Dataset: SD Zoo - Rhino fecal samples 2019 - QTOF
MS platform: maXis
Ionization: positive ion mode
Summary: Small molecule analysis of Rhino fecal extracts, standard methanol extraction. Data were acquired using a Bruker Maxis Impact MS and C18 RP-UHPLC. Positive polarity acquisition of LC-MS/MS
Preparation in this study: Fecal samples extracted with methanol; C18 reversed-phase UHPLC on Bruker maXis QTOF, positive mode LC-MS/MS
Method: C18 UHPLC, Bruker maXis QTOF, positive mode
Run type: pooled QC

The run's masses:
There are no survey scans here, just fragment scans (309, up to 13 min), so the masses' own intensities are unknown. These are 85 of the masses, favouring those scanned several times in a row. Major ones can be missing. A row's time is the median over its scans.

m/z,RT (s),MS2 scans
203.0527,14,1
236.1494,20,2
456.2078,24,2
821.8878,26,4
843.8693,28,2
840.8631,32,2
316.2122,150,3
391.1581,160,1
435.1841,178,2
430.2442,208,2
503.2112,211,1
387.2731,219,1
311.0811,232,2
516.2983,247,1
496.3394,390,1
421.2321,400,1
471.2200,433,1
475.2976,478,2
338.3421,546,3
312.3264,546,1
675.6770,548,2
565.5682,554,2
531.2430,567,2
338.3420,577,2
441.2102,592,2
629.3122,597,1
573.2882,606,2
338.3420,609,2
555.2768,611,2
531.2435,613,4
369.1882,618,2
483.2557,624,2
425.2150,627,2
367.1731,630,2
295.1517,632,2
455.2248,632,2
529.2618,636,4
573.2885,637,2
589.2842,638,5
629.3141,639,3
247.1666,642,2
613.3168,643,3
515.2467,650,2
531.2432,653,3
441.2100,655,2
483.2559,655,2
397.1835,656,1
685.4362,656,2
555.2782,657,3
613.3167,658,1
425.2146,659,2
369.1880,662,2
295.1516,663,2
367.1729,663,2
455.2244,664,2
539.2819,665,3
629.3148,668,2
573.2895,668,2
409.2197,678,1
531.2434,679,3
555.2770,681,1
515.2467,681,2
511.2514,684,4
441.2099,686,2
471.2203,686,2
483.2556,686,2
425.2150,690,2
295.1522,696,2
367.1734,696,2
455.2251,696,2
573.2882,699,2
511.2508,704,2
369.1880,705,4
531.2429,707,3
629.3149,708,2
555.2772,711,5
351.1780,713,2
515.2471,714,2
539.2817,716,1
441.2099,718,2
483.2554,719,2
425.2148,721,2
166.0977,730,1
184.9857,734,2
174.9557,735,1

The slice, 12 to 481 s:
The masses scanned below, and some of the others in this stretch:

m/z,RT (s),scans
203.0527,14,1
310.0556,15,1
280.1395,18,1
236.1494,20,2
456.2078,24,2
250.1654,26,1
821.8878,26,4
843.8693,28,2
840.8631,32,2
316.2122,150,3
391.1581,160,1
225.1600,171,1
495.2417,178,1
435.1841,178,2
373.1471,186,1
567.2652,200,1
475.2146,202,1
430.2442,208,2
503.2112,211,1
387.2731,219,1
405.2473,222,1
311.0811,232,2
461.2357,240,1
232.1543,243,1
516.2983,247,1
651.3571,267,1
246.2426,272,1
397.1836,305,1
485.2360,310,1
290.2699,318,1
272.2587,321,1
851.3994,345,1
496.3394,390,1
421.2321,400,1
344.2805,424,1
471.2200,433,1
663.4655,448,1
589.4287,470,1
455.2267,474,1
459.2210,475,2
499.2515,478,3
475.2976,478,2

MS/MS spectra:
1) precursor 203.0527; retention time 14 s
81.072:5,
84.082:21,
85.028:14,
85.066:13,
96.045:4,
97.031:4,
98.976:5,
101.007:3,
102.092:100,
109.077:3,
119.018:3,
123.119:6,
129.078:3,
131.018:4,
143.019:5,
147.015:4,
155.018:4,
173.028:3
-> No formula scored well. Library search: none.

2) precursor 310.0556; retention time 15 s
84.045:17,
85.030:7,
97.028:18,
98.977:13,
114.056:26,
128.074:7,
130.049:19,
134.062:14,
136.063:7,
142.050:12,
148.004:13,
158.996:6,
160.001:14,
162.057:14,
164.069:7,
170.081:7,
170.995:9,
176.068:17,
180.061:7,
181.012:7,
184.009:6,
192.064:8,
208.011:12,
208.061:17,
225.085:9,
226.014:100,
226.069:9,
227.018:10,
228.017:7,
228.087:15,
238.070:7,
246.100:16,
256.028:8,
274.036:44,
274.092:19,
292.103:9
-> Precursor loses 2 H2O to 274.036, C6H10O5 to 148.004. By mass alone: 142.050 C6H8NO3+, 114.056 C5H8NO2+, 97.028 C5H5O2+. Formula candidates: C13H12NO8+ 0.82. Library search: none.

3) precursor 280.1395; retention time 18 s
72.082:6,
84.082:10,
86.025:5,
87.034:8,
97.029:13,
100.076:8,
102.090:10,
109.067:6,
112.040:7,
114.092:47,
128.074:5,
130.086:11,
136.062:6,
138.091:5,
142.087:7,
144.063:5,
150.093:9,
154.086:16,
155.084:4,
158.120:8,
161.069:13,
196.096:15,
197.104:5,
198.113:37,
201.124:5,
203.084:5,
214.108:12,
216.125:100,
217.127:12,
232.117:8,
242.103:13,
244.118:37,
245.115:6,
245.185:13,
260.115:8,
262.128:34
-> Precursor loses H2O to 262.128, 2 H2O to 244.118, CH2O2 + H2O to 216.125. Likely formula C11H21NO7 ([M+H]+, ion C11H22NO7+). Confidence 0.94.
Candidates for C11H21NO7 [M+H]+, with the chance of each:
0.22 CC(C)C(NCC(=O)C(O)C(O)C(O)CO)C(=O)O
0.20 N-(1-Deoxy-1-fructosyl)valine, CC(C)C(NCC1(O)OC(CO)C(O)C1O)C(=O)O
0.19 N-(1-deoxy-fructopyranos-1-yl)-valine betaine, CC(C)C(NCC1(O)OCC(O)C(O)C1O)C(=O)O
0.08 CC(C)C(NC(C=O)C(O)C(O)C(O)CO)C(=O)O
0.31 other

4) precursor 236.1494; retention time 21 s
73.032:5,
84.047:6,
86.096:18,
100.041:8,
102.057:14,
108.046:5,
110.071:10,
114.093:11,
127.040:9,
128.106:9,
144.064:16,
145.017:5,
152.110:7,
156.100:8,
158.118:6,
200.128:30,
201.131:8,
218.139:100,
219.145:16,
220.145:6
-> Precursor loses H2O to 218.139, 2 H2O to 200.128. Likely formula C10H21NO5 ([M+H]+, ion C10H22NO5+). This scan alone may not settle the call. Confidence 0.92.

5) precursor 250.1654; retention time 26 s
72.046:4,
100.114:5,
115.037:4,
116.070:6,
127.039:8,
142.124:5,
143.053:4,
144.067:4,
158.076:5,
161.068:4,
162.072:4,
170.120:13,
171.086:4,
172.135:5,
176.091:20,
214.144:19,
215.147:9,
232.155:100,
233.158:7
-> Precursor loses H2O to 232.155, 2 H2O to 214.144. Likely formula C11H23NO5 ([M+H]+, ion C11H24NO5+). This scan alone may not settle the call. Confidence 0.88.
Candidates for C11H23NO5 [M+H]+, with the chance of each:
0.25 3,4,5,6-tetrahydroxy-2-(pentylamino)hexanal, CCCCCNC(C=O)C(O)C(O)C(O)CO
0.06 CC(C)CCNC(C=O)C(O)C(O)C(O)CO (in silico)
0.05 3-[butyl(methyl)amino]-6-(hydroxymethyl)oxane-2,4,5-triol, CCCCN(C)C1C(O)OC(CO)C(O)C1O
0.04 CCCC(C)NC(C=O)C(O)C(O)C(O)CO
0.60 other

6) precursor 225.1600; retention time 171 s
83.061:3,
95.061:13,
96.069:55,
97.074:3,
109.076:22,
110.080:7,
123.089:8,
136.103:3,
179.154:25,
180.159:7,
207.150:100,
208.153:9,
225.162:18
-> Precursor loses H2O to 207.150. Fragment formulas: 207.150 C12H19N2O+, 109.076 C6H9N2+, 95.061 C5H7N2+. Tentatively 8-(1-methylimidazol-2-yl)octanoic acid, Cn1ccnc1CCCCCCCC(=O)O (C12H20N2O2, [M+H]+). Confidence 0.50.
Candidates for C12H20N2O2 [M+H]+, with the chance of each:
0.50 8-(1-methylimidazol-2-yl)octanoic acid, Cn1ccnc1CCCCCCCC(=O)O
0.50 other

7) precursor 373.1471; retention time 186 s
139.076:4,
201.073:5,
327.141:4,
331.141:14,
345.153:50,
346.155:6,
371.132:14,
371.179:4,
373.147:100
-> Precursor loses CO to 345.153. Formula candidates: C21H25O4S+ 0.49; C15H26NaO9+ 0.31. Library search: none.

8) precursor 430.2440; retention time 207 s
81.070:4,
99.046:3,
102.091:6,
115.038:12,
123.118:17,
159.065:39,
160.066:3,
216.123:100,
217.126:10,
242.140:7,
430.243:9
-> Fragment formulas: 216.123 C10H18NO4+, 159.065 C7H11O4+, 123.118 C9H15+. Likely COC(=O)CCC(=O)OCCN1C(C)(C)CC(OC(=O)CCC(=O)OC)CC1(C)C (C21H35NO8, [M+H]+). Confidence 0.78.
Candidates for C21H35NO8 [M+H]+, with the chance of each:
0.78 COC(=O)CCC(=O)OCCN1C(C)(C)CC(OC(=O)CCC(=O)OC)CC1(C)C
0.22 other

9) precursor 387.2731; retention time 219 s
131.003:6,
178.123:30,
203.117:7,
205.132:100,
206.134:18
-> Best ion formula, uncertain: C20H36N4NaO2+. Confidence 0.78.

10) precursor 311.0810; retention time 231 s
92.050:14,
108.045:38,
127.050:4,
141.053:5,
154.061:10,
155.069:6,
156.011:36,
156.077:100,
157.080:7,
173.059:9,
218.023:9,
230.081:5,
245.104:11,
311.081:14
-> Likely Sulfadimethoxine, COc1cc(NS(=O)(=O)c2ccc(N)cc2)nc(OC)n1 (C12H14N4O4S, [M+H]+). Confidence 0.79.
Candidates for C12H14N4O4S [M+H]+, with the chance of each:
0.79 Sulfadimethoxine, COc1cc(NS(=O)(=O)c2ccc(N)cc2)nc(OC)n1
0.09 sulphamoprine, COc1cc(OC)nc(NS(=O)(=O)c2ccc(N)cc2)n1
0.05 Sulfadoxine, COc1ncnc(NS(=O)(=O)c2ccc(N)cc2)c1OC
0.07 other

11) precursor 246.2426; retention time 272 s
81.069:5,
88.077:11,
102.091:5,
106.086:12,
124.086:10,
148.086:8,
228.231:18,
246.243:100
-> Precursor loses H2O to 228.231. Ion formula C14H32NO2+; adduct and structure open. This scan alone may not settle the call.

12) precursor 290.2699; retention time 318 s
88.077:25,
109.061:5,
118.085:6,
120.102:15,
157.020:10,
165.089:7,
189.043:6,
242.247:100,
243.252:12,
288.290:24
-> Likely formula C16H35NO3 ([M+H]+, ion C16H36NO3+). This scan alone may not settle the call. Confidence 0.73.
Candidates for C16H35NO3 [M+H]+, with the chance of each:
0.38 N,N-bis(2-hydroxyethyl)dodecan-1-amine oxide, CCCCCCCCCCCC[N+]([O-])(CCO)CCO
0.62 other

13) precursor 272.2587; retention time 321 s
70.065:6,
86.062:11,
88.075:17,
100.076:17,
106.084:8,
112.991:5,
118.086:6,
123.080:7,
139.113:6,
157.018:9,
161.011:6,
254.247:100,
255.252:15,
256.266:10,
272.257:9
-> Ion formula C16H34NO2+; adduct and structure open. This scan alone may not settle the call.

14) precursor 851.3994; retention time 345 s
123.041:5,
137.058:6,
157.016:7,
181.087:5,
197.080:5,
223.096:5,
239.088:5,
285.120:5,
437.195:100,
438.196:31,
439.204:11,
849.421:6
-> Assigned ions: 439.204 C31H28NaO+, 437.195 C24H30NaO6+, 239.088 C10H16NaO5+. Best ion formula, uncertain: C48H60NaO12+. Confidence 0.79.

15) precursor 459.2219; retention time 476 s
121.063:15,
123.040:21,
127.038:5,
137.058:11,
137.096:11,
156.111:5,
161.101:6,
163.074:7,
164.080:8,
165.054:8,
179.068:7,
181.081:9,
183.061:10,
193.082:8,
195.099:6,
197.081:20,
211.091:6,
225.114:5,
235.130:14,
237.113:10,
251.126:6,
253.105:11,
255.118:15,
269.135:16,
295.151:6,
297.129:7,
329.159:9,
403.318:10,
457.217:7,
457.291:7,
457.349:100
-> Likely magnesium adduct ion: MgC16H38N3O8Cl+. Confidence 0.85.

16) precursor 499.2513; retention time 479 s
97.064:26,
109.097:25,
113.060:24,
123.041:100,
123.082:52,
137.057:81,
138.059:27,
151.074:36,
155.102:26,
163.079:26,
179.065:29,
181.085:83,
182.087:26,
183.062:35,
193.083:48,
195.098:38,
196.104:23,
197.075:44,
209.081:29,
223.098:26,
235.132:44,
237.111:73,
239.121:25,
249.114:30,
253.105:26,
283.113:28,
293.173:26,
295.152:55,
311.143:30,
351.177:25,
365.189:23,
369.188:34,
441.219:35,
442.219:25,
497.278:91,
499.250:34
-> By mass alone: 113.060 C6H9O2+. No formula scored well. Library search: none.

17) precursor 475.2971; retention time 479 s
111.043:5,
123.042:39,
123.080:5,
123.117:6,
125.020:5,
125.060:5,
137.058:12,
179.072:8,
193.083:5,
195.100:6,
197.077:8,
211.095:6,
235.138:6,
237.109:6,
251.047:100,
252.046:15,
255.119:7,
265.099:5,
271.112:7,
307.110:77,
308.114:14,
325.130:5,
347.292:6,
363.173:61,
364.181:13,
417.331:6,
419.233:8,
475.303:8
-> Peaks explained: 307.110 C16H20O4P+, 251.047 C12H12O4P+. Likely formula C28H43O4P ([M+H]+, ion C28H44O4P+). Confidence 0.86.

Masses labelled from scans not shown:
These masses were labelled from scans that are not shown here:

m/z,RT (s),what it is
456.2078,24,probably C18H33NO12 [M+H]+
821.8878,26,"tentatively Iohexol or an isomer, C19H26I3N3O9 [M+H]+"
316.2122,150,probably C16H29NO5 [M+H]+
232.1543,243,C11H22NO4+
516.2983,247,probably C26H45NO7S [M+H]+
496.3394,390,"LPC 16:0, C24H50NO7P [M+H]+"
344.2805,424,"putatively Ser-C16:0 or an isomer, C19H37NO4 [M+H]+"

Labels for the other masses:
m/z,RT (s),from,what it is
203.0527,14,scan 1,unknown
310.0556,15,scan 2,unknown
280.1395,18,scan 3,probably C11H21NO7 [M+H]+
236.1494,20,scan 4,probably C10H21NO5 [M+H]+
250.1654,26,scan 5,probably C11H23NO5 [M+H]+
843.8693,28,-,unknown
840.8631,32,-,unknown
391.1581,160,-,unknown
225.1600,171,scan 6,"tentatively 8-(1-methylimidazol-2-yl)octanoic acid, C12H20N2O2 [M+H]+"
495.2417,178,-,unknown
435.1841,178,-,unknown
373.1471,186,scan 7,unknown
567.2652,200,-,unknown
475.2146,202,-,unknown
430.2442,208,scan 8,"likely COC(=O)CCC(=O)OCCN1C(C)(C)CC(OC(=O)CCC(=O)OC)CC1(C)C, C21H35NO8 [M+H]+, usually a lab contaminant"
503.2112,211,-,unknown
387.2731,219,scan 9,tentatively C20H36N4NaO2+
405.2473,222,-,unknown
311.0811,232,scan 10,"likely Sulfadimethoxine, C12H14N4O4S [M+H]+, often an added standard"
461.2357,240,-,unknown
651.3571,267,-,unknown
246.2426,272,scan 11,probably C14H32NO2+
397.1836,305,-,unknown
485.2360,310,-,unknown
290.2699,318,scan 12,probably C16H35NO3 [M+H]+
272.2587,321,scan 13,probably C16H34NO2+
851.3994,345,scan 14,tentatively C48H60NaO12+
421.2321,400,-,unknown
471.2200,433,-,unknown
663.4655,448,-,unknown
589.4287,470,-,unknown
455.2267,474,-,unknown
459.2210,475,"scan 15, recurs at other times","probably a magnesium adduct ion (perhaps background, or a peak's tail)"
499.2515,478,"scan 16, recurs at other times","unknown (perhaps background, or a peak's tail)"
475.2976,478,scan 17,probably C28H43O4P [M+H]+